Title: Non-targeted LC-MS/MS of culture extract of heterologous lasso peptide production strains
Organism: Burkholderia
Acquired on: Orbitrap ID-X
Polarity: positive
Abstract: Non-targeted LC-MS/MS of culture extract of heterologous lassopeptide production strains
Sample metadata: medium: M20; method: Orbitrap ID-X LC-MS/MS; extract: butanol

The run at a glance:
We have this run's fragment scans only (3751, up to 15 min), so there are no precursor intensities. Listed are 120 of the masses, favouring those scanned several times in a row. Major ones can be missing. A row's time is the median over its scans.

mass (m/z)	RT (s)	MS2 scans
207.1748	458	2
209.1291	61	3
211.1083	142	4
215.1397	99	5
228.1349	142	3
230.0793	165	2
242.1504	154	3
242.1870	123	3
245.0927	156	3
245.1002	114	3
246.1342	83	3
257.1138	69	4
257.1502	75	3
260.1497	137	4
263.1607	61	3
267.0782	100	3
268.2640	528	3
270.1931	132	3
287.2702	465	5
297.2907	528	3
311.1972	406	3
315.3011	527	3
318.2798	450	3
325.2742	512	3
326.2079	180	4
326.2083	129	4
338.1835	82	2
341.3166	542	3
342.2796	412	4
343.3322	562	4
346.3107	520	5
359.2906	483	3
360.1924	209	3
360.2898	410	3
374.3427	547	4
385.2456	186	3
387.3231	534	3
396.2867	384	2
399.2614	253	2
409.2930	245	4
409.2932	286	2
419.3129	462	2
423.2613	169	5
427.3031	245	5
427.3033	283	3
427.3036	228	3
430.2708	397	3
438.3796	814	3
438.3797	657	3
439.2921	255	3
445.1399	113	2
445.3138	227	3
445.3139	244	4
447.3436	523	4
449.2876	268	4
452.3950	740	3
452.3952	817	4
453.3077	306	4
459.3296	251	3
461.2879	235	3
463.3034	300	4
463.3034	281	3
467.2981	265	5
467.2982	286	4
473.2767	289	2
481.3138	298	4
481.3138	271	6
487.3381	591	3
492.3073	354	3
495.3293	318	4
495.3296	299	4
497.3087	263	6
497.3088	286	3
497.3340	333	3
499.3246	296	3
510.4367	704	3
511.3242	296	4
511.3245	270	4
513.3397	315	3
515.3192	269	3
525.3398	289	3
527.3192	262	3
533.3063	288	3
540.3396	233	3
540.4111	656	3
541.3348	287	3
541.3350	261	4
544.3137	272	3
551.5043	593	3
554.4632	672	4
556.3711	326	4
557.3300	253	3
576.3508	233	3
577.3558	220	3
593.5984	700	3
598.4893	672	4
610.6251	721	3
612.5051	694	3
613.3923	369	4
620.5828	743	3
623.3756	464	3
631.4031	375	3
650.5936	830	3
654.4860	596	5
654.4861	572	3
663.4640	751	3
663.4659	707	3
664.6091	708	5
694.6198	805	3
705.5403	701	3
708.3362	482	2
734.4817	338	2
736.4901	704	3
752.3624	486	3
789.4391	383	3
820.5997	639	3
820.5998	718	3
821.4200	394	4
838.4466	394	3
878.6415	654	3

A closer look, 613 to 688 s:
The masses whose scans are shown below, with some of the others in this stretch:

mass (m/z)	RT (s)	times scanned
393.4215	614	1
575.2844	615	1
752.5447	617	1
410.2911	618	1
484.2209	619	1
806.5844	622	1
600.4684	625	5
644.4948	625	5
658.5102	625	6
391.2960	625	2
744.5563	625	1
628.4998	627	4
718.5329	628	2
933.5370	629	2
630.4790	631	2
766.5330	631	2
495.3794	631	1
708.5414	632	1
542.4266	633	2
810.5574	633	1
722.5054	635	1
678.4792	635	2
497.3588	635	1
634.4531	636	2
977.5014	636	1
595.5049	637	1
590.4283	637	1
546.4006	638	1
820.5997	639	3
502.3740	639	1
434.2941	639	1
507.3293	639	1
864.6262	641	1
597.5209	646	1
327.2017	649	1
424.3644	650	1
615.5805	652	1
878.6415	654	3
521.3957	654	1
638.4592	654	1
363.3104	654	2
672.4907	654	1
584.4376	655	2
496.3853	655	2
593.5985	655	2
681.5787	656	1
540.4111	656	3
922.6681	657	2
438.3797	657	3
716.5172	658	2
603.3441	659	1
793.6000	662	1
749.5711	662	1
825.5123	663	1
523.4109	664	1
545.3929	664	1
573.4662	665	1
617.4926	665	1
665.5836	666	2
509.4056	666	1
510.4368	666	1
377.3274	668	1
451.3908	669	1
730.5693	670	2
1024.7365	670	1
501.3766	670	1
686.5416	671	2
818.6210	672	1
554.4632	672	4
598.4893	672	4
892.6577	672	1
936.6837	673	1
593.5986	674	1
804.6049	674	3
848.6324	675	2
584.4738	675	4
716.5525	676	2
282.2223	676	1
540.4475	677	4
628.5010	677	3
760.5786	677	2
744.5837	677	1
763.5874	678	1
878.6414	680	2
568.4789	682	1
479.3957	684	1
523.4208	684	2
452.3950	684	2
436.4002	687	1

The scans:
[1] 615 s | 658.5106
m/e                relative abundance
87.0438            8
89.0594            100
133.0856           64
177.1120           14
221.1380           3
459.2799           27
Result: Ion C33H72NO11+, likely [M+NH4]+ of C33H68O11; structure open. Estimated probability 0.78.
Possible structures for C33H68O11 [M+NH4]+ (probability):
  C13-Alcohol-10-ethoxylate, CCCCCCCCCCCCCOCCOCCOCCOCCOCCOCCOCCOCCOCCOCCO 0.23
  CCCCCCCCCCCC(C)OCCOCCOCCOCCOCCOCCOCCOCCOCCOCCO 0.20
  CC(C)CCCCCCCCCCOCCOCCOCCOCCOCCOCCOCCOCCOCCOCCO 0.05
  none of these 0.52
Assigned peaks:
  87.0438 C4H7O2+
  89.0594 C4H9O2+
  133.0856 C6H13O3+
  177.1120 C8H17O4+
  459.2799 C20H43O11+

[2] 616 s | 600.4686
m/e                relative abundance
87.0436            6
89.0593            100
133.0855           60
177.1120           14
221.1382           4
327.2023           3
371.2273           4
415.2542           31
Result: Likely Polidocanol, CCCCCCCCCCCCOCCOCCOCCOCCOCCOCCOCCOCCOCCO or a close isomer (C30H62O10, [M+NH4]+). Estimated probability 0.86. Likely class: Organooxygen compounds.
Assigned peaks:
  87.0436 C4H7O2+
  89.0593 C4H9O2+
  133.0855 C6H13O3+
  177.1120 C8H17O4+
  371.2273 C16H35O9+
  415.2542 C18H39O10+

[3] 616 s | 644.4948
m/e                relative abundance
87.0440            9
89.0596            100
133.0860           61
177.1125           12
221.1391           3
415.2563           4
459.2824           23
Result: Ion C32H70NO11+, likely [M+NH4]+ of C32H66O11; structure open. Estimated probability 0.90. Likely class: Organooxygen compounds.
Possible structures for C32H66O11 [M+NH4]+ (probability):
  CCCCCCCCCCCCOCCOCCOCCOCCOCCOCCOCCOCCOCCOCCO 0.37
  CC(C)CC(C)CC(CC(C)C)OCCOCCOCCOCCOCCOCCOCCOCCOCCOCCO 0.06
  CCCCCCCCCCC(C)OCCOCCOCCOCCOCCOCCOCCOCCOCCOCCO (in silico) 0.04
  none of these 0.53
Assigned peaks:
  87.0440 C4H7O2+
  89.0596 C4H9O2+
  133.0860 C6H13O3+
  177.1125 C8H17O4+
  459.2824 C20H43O11+

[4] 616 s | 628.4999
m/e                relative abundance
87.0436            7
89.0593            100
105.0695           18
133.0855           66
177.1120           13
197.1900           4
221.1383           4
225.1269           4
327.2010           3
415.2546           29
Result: [M+NH4]+ of C32H66O10; a weak lead is CCCCCCCCCCCCCCOCCOCCOCCOCCOCCOCCOCCOCCOCCO or something close to it. Estimated probability 0.64.
Assigned peaks:
  87.0436 C4H7O2+
  89.0593 C4H9O2+
  105.0695 C8H9+
  133.0855 C6H13O3+
  177.1120 C8H17O4+
  415.2546 C18H39O10+

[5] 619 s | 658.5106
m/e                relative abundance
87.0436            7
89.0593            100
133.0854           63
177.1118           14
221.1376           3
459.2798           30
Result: Ion C33H72NO11+, likely [M+NH4]+ of C33H68O11; structure open. Estimated probability 0.78. Likely class: Organooxygen compounds.
Possible structures for C33H68O11 [M+NH4]+ (probability):
  C13-Alcohol-10-ethoxylate, CCCCCCCCCCCCCOCCOCCOCCOCCOCCOCCOCCOCCOCCOCCO 0.23
  CCCCCCCCCCCC(C)OCCOCCOCCOCCOCCOCCOCCOCCOCCOCCO 0.20
  CC(C)CCCCCCCCCCOCCOCCOCCOCCOCCOCCOCCOCCOCCOCCO 0.05
  none of these 0.52
Assigned peaks:
  87.0436 C4H7O2+
  89.0593 C4H9O2+
  133.0854 C6H13O3+
  177.1118 C8H17O4+
  459.2798 C20H43O11+

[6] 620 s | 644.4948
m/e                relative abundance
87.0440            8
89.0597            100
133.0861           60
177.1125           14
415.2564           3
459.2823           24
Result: Level 3: related to the [M+NH4]+ ion of Polidocanol, CCCCCCCCCCCCOCCOCCOCCOCCOCCOCCOCCOCCOCCO, with +C2H4O (+44.0262 Da). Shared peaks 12, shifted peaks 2. So [M+NH4]+ of C32H66O11. Treat the relationship as a lead only.
Assigned peaks:
  87.0440 C4H7O2+
  89.0597 C4H9O2+
  133.0861 C6H13O3+
  177.1125 C8H17O4+
  459.2823 C20H43O11+

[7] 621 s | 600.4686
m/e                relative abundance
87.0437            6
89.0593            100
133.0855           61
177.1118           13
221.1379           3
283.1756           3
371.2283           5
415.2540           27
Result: Likely Polidocanol, CCCCCCCCCCCCOCCOCCOCCOCCOCCOCCOCCOCCOCCO or a close isomer (C30H62O10, [M+NH4]+). Estimated probability 0.86. Likely class: Organooxygen compounds.
Assigned peaks:
  87.0437 C4H7O2+
  89.0593 C4H9O2+
  133.0855 C6H13O3+
  177.1118 C8H17O4+
  371.2283 C16H35O9+
  415.2540 C18H39O10+

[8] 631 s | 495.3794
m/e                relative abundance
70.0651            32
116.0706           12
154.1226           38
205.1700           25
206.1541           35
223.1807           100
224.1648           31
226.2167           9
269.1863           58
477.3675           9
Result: Ion C28H51N2O5+, likely [M+H]+ of C28H50N2O5; structure open. Estimated probability 0.80.
Assigned peaks:
  70.0651 C4H8N+
  116.0706 C5H10NO2+
  154.1226 C9H16NO+
  205.1700 C13H21N2+
  206.1541 C13H20NO+
  223.1807 C13H23N2O+
  224.1648 C13H22NO2+
  226.2167 C14H28NO+
  269.1863 C14H25N2O3+
  477.3675 C28H49N2O4+

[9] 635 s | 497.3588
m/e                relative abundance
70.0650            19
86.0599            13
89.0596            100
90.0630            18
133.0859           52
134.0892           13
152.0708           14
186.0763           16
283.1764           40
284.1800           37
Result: Tentative composition C27H49N2O6+. This ion alone may not settle the call. Estimated probability 0.76.
Assigned peaks:
  70.0650 C4H8N+
  86.0599 C4H8NO+
  152.0708 C8H10NO2+
  186.0763 C8H12NO4+

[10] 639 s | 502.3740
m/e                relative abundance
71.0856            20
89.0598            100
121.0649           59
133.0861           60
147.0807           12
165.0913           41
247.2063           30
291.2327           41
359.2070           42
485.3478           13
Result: The ion is C27H52NO7+. Estimated probability 1.00. Likely class: Benzene and substituted derivatives.
Assigned peaks:
  71.0856 C5H11+
  121.0649 C8H9O+
  147.0807 C10H11O+
  165.0913 C10H13O2+
  247.2063 C17H27O+
  359.2070 C18H31O7+
  485.3478 C27H49O7+

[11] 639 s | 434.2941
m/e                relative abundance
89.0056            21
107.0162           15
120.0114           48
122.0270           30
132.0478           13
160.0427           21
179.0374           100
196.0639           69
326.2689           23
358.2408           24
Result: [M+H]+ of C22H43NO5S; a weak lead is CCCCCCCCCCCCCCCC(=O)NC(CSCC(O)CO)C(=O)O or something close to it. Estimated probability 0.51. Likely class: Carboxylic acids and derivatives.
Assigned peaks:
  89.0056 C3H5OS+
  107.0162 C3H7O2S+
  120.0114 C3H6NO2S+
  122.0270 C3H8NO2S+
  132.0478 C5H10NOS+
  160.0427 C6H10NO2S+
  179.0374 C6H11O4S+
  196.0639 C6H14NO4S+
  326.2689 C19H36NO3+
  358.2408 C19H36NO3S+

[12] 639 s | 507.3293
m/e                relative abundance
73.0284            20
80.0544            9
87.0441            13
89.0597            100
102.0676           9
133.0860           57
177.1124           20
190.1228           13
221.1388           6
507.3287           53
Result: [M+Na]+ of C27H48O7; a weak lead is CCCCCCCCCc1ccc(OCCOCCOCCOCCOCCOCCO)cc1 or something close to it. This ion alone may not settle the call. Estimated probability 0.50.
Assigned peaks:
  73.0284 C3H5O2+
  87.0441 C4H7O2+
  507.3287 C27H48NaO7+ (precursor)

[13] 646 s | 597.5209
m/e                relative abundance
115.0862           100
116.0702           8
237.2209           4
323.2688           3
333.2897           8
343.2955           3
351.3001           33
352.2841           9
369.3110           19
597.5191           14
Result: Ion C35H69N2O5+, likely [M+H]+ of C35H68N2O5; structure open. Estimated probability 0.99.
Possible structures for C35H68N2O5 [M+H]+ (probability):
  CCCCCCCCCCCCCC(=O)OC(CCCCCCCCCCCCC)CC(=O)NC(CCCN)C(=O)O (in silico) 0.16
  none of these 0.84
Assigned peaks:
  115.0862 C5H11N2O+
  116.0702 C5H10NO2+
  237.2209 C16H29O+
  351.3001 C21H39N2O2+
  352.2841 C21H38NO3+
  369.3110 C21H41N2O3+
  597.5191 C35H69N2O5+ (precursor)

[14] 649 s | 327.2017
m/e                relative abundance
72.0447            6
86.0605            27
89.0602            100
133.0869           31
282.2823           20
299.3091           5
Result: The ion is C14H31O8+. May be an in-source fragment. Estimated probability 0.99.
Assigned peaks:
  89.0602 C4H9O2+
  133.0869 C6H13O3+

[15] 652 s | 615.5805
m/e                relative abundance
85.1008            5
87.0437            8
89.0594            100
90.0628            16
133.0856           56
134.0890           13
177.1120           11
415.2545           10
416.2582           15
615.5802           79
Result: Likely CCCCCCCCCCCCCCCCCC(=O)NCCNC(=O)CCCCCCCCCCCCCCCCC or a close isomer (C38H76N2O2, [M+Na]+). This ion alone may not settle the call. Estimated probability 0.71.
Assigned peaks:
  85.1008 C6H13+
  87.0437 C4H7O2+
  615.5802 C38H76N2NaO2+ (precursor)

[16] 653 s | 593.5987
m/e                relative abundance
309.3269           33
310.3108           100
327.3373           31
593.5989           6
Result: Elutes with scan 15, and together they fit one molecule, C38H76N2O2, as [M+Na]+ there and [M+H]+ here. That would make the ion C38H77N2O2+.
Assigned peaks:
  309.3269 C20H41N2+
  310.3108 C20H40NO+
  327.3373 C20H43N2O+
  593.5989 C38H77N2O2+ (precursor)

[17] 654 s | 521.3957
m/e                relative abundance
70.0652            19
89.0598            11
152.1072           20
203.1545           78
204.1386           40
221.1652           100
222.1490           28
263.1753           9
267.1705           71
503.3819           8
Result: Tentative composition C30H53N2O5+. Estimated probability 0.77.
Assigned peaks:
  70.0652 C4H8N+
  152.1072 C9H14NO+
  203.1545 C13H19N2+
  204.1386 C13H18NO+
  221.1652 C13H21N2O+
  222.1490 C13H20NO2+
  263.1753 C15H23N2O2+
  267.1705 C14H23N2O3+

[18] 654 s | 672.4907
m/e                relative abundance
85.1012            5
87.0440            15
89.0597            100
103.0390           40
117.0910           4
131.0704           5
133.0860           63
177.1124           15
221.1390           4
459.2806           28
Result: Ion C33H70NO12+, likely [M+NH4]+ of C33H66O12; structure open. Estimated probability 0.97.
Assigned peaks:
  85.1012 C6H13+
  87.0440 C4H7O2+
  89.0597 C4H9O2+
  103.0390 C4H7O3+
  117.0910 C6H13O2+
  131.0704 C6H11O3+
  133.0860 C6H13O3+
  177.1124 C8H17O4+
  221.1390 C10H21O5+
  459.2806 C20H43O11+

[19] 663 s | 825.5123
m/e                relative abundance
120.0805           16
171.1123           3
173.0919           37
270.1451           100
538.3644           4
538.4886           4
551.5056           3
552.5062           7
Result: Small ions: 173.0919 C7H13N2O3+, 120.0805 C8H10N+. Commonly read as 120.0805 (phenylalanine immonium), though other structures fit.

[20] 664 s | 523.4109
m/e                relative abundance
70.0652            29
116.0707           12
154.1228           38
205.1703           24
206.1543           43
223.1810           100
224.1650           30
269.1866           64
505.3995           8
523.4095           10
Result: Tentative composition C30H55N2O5+. Estimated probability 0.81. Likely class: Carboxylic acids and derivatives.
Assigned peaks:
  70.0652 C4H8N+
  116.0707 C5H10NO2+
  154.1228 C9H16NO+
  205.1703 C13H21N2+
  206.1543 C13H20NO+
  223.1810 C13H23N2O+
  224.1650 C13H22NO2+
  269.1866 C14H25N2O3+
  505.3995 C30H53N2O4+
  523.4095 C30H55N2O5+ (precursor)

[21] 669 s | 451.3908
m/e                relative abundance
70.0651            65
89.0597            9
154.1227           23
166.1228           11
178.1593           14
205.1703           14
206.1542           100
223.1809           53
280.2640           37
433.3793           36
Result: The ion is C27H51N2O3+. Estimated probability 0.98.
Assigned peaks:
  70.0651 C4H8N+
  154.1227 C9H16NO+
  166.1228 C10H16NO+
  178.1593 C12H20N+
  205.1703 C13H21N2+
  206.1542 C13H20NO+
  223.1809 C13H23N2O+
  280.2640 C18H34NO+
  433.3793 C27H49N2O2+

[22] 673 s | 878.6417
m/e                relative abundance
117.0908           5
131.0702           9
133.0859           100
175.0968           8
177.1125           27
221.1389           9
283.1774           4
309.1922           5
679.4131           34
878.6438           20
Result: Tentative composition C43H92NO16+. Estimated probability 0.61.
Possible structures for C43H88O16 [M+NH4]+ (probability):
  CCCCCCCCCCCCCOCCOCCOCCOCCOCCOCCOCCOCCOCCOCCOCCOCCOCCOCCOCCO 0.32
  none of these 0.68
Assigned peaks:
  117.0908 C6H13O2+
  131.0702 C6H11O3+
  133.0859 C6H13O3+
  175.0968 C8H15O4+
  177.1125 C8H17O4+
  221.1389 C10H21O5+
  309.1922 C14H29O7+
  679.4131 C30H63O16+
  878.6438 C43H92NO16+ (precursor)

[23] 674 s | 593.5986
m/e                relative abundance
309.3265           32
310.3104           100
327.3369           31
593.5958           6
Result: Likely CCCCCCCCCCCCCCCCCC(=O)NCCNC(=O)CCCCCCCCCCCCCCCCC or a close isomer (C38H76N2O2, [M+H]+). Estimated probability 0.75.
Assigned peaks:
  309.3265 C20H41N2+
  310.3104 C20H40NO+
  327.3369 C20H43N2O+
  593.5958 C38H77N2O2+ (precursor)

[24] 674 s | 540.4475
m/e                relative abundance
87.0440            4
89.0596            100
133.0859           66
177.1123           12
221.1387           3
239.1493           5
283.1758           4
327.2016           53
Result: [M+NH4]+ of C28H58O8; a weak lead is CCCCCCCCCCCCCCOCCOCCOCCOCCOCCOCCOCCO or something close to it. Estimated probability 0.61.
Assigned peaks:
  87.0440 C4H7O2+
  239.1493 C10H23O6+
  327.2016 C14H31O8+

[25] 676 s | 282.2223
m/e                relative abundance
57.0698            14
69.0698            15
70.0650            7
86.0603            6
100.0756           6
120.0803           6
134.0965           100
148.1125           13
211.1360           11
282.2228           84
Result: Ion C20H28N+, likely [M+H]+ of C20H27N; structure open. Estimated probability 0.93.
Possible structures for C20H27N [M+H]+ (probability):
  N-phenyl-4-(2,4,4-trimethylpentan-2-yl)aniline, CC(C)(C)CC(C)(C)c1ccc(Nc2ccccc2)cc1 0.10
  DBDPA, CC(C)(C)c1ccc(Nc2ccc(C(C)(C)C)cc2)cc1 0.10
  none of these 0.80
Assigned peaks:
  57.0698 C4H9+
  69.0698 C5H9+
  70.0650 C4H8N+
  120.0803 C8H10N+
  134.0965 C9H12N+
  148.1125 C10H14N+
  211.1360 C15H17N+•
  282.2228 C20H28N+ (precursor)

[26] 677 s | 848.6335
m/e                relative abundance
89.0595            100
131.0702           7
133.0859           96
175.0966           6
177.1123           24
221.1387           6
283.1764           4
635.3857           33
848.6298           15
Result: Tentative composition C42H90NO15+. Estimated probability 0.58.
Possible structures for C42H86O15 [M+NH4]+ (probability):
  CCCCCCCCCCCCCCOCCOCCOCCOCCOCCOCCOCCOCCOCCOCCOCCOCCOCCOCCO 0.46
  none of these 0.54
Assigned peaks:
  89.0595 C4H9O2+
  131.0702 C6H11O3+
  133.0859 C6H13O3+
  175.0966 C8H15O4+
  177.1123 C8H17O4+
  221.1387 C10H21O5+
  635.3857 C28H59O15+
  848.6298 C42H90NO15+ (precursor)

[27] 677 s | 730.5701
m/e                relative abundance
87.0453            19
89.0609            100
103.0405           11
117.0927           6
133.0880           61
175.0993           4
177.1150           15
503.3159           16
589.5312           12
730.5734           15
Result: Tentative composition C37H80NO12+.

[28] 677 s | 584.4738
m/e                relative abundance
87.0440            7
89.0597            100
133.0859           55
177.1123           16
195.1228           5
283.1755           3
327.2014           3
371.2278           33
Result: [M+NH4]+ of C30H62O9; a weak lead is CCCCCCCCCCCCCCOCCOCCOCCOCCOCCOCCOCCOCCO or something close to it. Estimated probability 0.59. Likely class: Organooxygen compounds.
Assigned peaks:
  87.0440 C4H7O2+
  89.0597 C4H9O2+
  133.0859 C6H13O3+
  177.1123 C8H17O4+
  195.1228 C8H19O5+
  371.2278 C16H35O9+

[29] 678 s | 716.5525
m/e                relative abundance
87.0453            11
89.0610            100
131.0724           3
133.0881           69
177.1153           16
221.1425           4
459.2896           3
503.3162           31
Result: Tentative composition C36H78NO12+. This scan alone may not settle the call.

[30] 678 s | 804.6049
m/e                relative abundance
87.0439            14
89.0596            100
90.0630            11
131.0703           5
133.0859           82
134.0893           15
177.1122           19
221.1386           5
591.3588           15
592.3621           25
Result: Tentative composition C40H86NO14+. Estimated probability 0.50.
Possible structures for C40H82O14 [M+NH4]+ (probability):
  CCCCCCCCCCCCCCOCCOCCOCCOCCOCCOCCOCCOCCOCCOCCOCCOCCOCCO 0.42
  none of these 0.58
Assigned peaks:
  87.0439 C4H7O2+
  89.0596 C4H9O2+
  131.0703 C6H11O3+
  133.0859 C6H13O3+
  177.1122 C8H17O4+
  221.1386 C10H21O5+
  591.3588 C26H55O14+

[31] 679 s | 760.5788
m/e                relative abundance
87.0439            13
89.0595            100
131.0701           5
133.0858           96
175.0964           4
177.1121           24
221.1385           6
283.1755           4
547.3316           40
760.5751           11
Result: Ion C38H82NO13+, likely [M+NH4]+ of C38H78O13; structure open. Estimated probability 0.81.
Possible structures for C38H78O13 [M+NH4]+ (probability):
  CCCCCCCCCCCCCCOCCOCCOCCOCCOCCOCCOCCOCCOCCOCCOCCOCCO 0.36
  CCCCCCCCCCCCC(C)OCCOCCOCCOCCOCCOCCOCCOCCOCCOCCOCCOCCO (in silico) 0.03
  none of these 0.61
Assigned peaks:
  87.0439 C4H7O2+
  89.0595 C4H9O2+
  131.0701 C6H11O3+
  133.0858 C6H13O3+
  175.0964 C8H15O4+
  177.1121 C8H17O4+
  221.1385 C10H21O5+
  547.3316 C24H51O13+
  760.5751 C38H82NO13+ (precursor)

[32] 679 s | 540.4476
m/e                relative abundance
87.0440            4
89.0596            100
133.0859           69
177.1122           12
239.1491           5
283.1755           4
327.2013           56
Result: [M+NH4]+ of C28H58O8; a weak lead is CCCCCCCCCCCCCCOCCOCCOCCOCCOCCOCCOCCO or something close to it. Estimated probability 0.61.
Assigned peaks:
  239.1491 C10H23O6+
  283.1755 C12H27O7+
  327.2013 C14H31O8+

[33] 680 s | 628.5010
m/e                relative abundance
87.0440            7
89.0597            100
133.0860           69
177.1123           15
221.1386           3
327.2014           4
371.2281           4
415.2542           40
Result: [M+NH4]+ of C32H66O10; a weak lead is CCCCCCCCCCCCCCOCCOCCOCCOCCOCCOCCOCCOCCOCCO or something close to it. Estimated probability 0.66.
Assigned peaks:
  87.0440 C4H7O2+
  89.0597 C4H9O2+
  133.0860 C6H13O3+
  177.1123 C8H17O4+
  371.2281 C16H35O9+
  415.2542 C18H39O10+

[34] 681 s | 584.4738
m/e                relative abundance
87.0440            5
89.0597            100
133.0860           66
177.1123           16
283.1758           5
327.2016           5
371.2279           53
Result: [M+NH4]+ of C30H62O9; a weak lead is CCCCCCCCCCCCCCOCCOCCOCCOCCOCCOCCOCCOCCO or something close to it. Estimated probability 0.60. Likely class: Organooxygen compounds.
Assigned peaks:
  87.0440 C4H7O2+
  89.0597 C4H9O2+
  133.0860 C6H13O3+
  177.1123 C8H17O4+
  283.1758 C12H27O7+
  327.2016 C14H31O8+
  371.2279 C16H35O9+

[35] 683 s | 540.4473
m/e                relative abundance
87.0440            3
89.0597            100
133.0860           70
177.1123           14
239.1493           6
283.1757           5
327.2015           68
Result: [M+NH4]+ of C28H58O8; a weak lead is CCCCCCCCCCCCCCOCCOCCOCCOCCOCCOCCOCCO or something close to it. Estimated probability 0.61.
Assigned peaks:
  239.1493 C10H23O6+
  283.1757 C12H27O7+
  327.2015 C14H31O8+

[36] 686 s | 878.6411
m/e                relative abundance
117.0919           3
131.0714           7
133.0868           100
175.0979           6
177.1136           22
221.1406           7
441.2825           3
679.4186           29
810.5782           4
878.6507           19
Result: Ion C43H92NO16+, likely [M+NH4]+ of C43H88O16; structure open. This scan alone may not settle the call. Estimated probability 0.71.
Possible structures for C43H88O16 [M+NH4]+ (probability):
  CCCCCCCCCCCCCOCCOCCOCCOCCOCCOCCOCCOCCOCCOCCOCCOCCOCCOCCOCCO 0.29
  none of these 0.71
Assigned peaks:
  133.0868 C6H13O3+
  878.6507 C43H92NO16+ (precursor)

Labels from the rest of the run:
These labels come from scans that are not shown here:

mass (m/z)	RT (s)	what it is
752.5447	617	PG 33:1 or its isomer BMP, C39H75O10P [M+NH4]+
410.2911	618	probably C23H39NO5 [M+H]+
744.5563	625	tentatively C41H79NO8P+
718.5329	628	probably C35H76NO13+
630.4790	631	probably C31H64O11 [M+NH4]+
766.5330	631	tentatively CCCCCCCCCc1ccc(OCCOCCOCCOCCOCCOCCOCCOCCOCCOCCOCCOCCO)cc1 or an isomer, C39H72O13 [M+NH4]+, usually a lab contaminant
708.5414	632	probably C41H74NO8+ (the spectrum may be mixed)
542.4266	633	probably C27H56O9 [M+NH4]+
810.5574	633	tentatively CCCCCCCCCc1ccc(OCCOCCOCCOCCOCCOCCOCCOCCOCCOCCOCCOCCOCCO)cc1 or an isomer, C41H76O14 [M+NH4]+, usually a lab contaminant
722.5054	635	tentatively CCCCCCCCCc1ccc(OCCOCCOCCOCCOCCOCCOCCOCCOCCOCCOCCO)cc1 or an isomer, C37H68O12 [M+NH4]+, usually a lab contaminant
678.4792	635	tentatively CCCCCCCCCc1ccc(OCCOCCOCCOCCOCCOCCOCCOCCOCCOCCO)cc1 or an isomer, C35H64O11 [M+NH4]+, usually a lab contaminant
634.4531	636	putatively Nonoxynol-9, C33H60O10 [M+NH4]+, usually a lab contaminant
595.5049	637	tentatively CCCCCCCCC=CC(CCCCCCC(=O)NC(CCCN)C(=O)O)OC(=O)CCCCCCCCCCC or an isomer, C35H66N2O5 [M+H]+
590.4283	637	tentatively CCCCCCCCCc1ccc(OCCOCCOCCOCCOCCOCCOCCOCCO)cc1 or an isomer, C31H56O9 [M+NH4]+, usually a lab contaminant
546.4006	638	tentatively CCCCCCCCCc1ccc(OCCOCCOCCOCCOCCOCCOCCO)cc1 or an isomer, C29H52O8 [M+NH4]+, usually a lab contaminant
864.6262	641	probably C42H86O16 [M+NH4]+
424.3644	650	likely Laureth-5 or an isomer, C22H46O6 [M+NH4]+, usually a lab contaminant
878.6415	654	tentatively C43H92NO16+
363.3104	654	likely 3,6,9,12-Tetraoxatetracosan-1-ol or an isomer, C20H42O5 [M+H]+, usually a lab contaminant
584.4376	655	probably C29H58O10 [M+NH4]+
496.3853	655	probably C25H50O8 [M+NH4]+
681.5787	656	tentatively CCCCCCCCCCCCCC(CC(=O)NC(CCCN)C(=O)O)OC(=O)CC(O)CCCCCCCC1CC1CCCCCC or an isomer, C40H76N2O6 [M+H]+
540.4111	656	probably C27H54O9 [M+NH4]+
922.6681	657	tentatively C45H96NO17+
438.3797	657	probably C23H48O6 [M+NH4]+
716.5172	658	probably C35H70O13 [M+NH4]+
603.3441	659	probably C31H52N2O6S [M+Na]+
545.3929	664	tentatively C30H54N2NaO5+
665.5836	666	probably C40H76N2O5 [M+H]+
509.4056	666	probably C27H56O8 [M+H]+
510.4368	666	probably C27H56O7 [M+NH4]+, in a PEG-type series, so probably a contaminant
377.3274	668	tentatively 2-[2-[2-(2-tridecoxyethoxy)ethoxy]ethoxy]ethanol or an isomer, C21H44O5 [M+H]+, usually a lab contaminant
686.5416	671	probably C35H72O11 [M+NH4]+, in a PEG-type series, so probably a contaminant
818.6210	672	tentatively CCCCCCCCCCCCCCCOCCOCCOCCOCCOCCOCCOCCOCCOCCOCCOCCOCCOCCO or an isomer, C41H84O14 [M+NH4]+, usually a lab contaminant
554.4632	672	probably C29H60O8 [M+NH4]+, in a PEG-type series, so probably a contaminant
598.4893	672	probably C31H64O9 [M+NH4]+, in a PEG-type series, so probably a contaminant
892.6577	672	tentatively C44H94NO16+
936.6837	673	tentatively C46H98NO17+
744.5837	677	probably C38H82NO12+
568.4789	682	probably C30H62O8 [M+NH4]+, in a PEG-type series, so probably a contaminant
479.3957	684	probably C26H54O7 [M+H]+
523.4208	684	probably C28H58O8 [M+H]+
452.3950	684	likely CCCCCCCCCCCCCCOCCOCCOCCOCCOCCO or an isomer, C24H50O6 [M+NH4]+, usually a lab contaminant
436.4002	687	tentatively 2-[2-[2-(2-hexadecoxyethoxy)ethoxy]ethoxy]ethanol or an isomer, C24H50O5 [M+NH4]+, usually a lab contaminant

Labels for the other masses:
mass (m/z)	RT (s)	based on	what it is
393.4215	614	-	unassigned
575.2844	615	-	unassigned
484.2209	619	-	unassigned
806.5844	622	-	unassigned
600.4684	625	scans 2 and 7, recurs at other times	likely Polidocanol or an isomer, C30H62O10 [M+NH4]+, usually a lab contaminant (perhaps background, or a peak's tail)
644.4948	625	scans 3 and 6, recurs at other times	probably C32H66O11 [M+NH4]+ (perhaps background, or a peak's tail)
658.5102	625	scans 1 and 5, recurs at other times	probably C33H68O11 [M+NH4]+ (perhaps background, or a peak's tail)
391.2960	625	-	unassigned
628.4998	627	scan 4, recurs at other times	tentatively CCCCCCCCCCCCCCOCCOCCOCCOCCOCCOCCOCCOCCOCCO or an isomer, C32H66O10 [M+NH4]+, usually a lab contaminant (perhaps background, or a peak's tail)
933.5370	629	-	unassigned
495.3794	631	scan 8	probably C28H50N2O5 [M+H]+
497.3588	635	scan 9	tentatively C27H49N2O6+
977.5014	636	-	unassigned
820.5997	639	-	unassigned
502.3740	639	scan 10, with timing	probably [M+NH4]+ of the molecule that gives 507.3293 (tentatively CCCCCCCCCc1ccc(OCCOCCOCCOCCOCCOCCO)cc1 or an isomer), usually a lab contaminant
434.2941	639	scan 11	tentatively CCCCCCCCCCCCCCCC(=O)NC(CSCC(O)CO)C(=O)O or an isomer, C22H43NO5S [M+H]+
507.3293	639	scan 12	tentatively CCCCCCCCCc1ccc(OCCOCCOCCOCCOCCOCCO)cc1 or an isomer, C27H48O7 [M+Na]+, usually a lab contaminant
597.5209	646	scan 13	probably C35H68N2O5 [M+H]+
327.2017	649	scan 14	C14H31O8+
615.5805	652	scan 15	likely CCCCCCCCCCCCCCCCCC(=O)NCCNC(=O)CCCCCCCCCCCCCCCCC or an isomer, C38H76N2O2 [M+Na]+, usually a lab contaminant
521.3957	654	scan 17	tentatively C30H53N2O5+
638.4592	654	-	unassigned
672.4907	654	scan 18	probably C33H66O12 [M+NH4]+
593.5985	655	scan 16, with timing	probably [M+H]+ of the molecule that gives 615.5805 (C38H76N2O2), usually a lab contaminant
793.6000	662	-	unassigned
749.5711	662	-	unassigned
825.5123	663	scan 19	unassigned
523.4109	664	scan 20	tentatively C30H55N2O5+
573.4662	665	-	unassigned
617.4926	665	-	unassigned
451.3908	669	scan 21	C27H51N2O3+
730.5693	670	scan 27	tentatively C37H80NO12+, in a PEG-type series, so probably a contaminant
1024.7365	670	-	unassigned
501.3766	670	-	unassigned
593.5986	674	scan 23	likely CCCCCCCCCCCCCCCCCC(=O)NCCNC(=O)CCCCCCCCCCCCCCCCC or an isomer, C38H76N2O2 [M+H]+, usually a lab contaminant
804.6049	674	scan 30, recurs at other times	tentatively C40H86NO14+ (perhaps background, or a peak's tail)
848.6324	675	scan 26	tentatively C42H90NO15+
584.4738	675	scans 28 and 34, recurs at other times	tentatively CCCCCCCCCCCCCCOCCOCCOCCOCCOCCOCCOCCOCCO or an isomer, C30H62O9 [M+NH4]+, usually a lab contaminant (perhaps background, or a peak's tail)
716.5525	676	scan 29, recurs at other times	tentatively C36H78NO12+ (perhaps background, or a peak's tail)
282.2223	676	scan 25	probably C20H27N [M+H]+
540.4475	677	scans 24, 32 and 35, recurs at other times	tentatively CCCCCCCCCCCCCCOCCOCCOCCOCCOCCOCCOCCO or an isomer, C28H58O8 [M+NH4]+, usually a lab contaminant (perhaps background, or a peak's tail)
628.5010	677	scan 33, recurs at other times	tentatively CCCCCCCCCCCCCCOCCOCCOCCOCCOCCOCCOCCOCCOCCO or an isomer, C32H66O10 [M+NH4]+, usually a lab contaminant (perhaps background, or a peak's tail)
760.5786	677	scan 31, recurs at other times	probably C38H78O13 [M+NH4]+ (perhaps background, or a peak's tail)
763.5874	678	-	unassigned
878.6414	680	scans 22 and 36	probably C43H88O16 [M+NH4]+

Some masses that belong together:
- At 639 s, 2 masses probably come from one molecule, tentatively CCCCCCCCCc1ccc(OCCOCCOCCOCCOCCOCCO)cc1 or an isomer (C27H48O7), usually a lab contaminant: 507.3293 [M+Na]+ and 502.3740 [M+NH4]+.
- At 652 s, 2 masses probably come from one molecule, likely CCCCCCCCCCCCCCCCCC(=O)NCCNC(=O)CCCCCCCCCCCCCCCCC or an isomer (C38H76N2O2), usually a lab contaminant: 615.5805 [M+Na]+ and 593.5985 [M+H]+.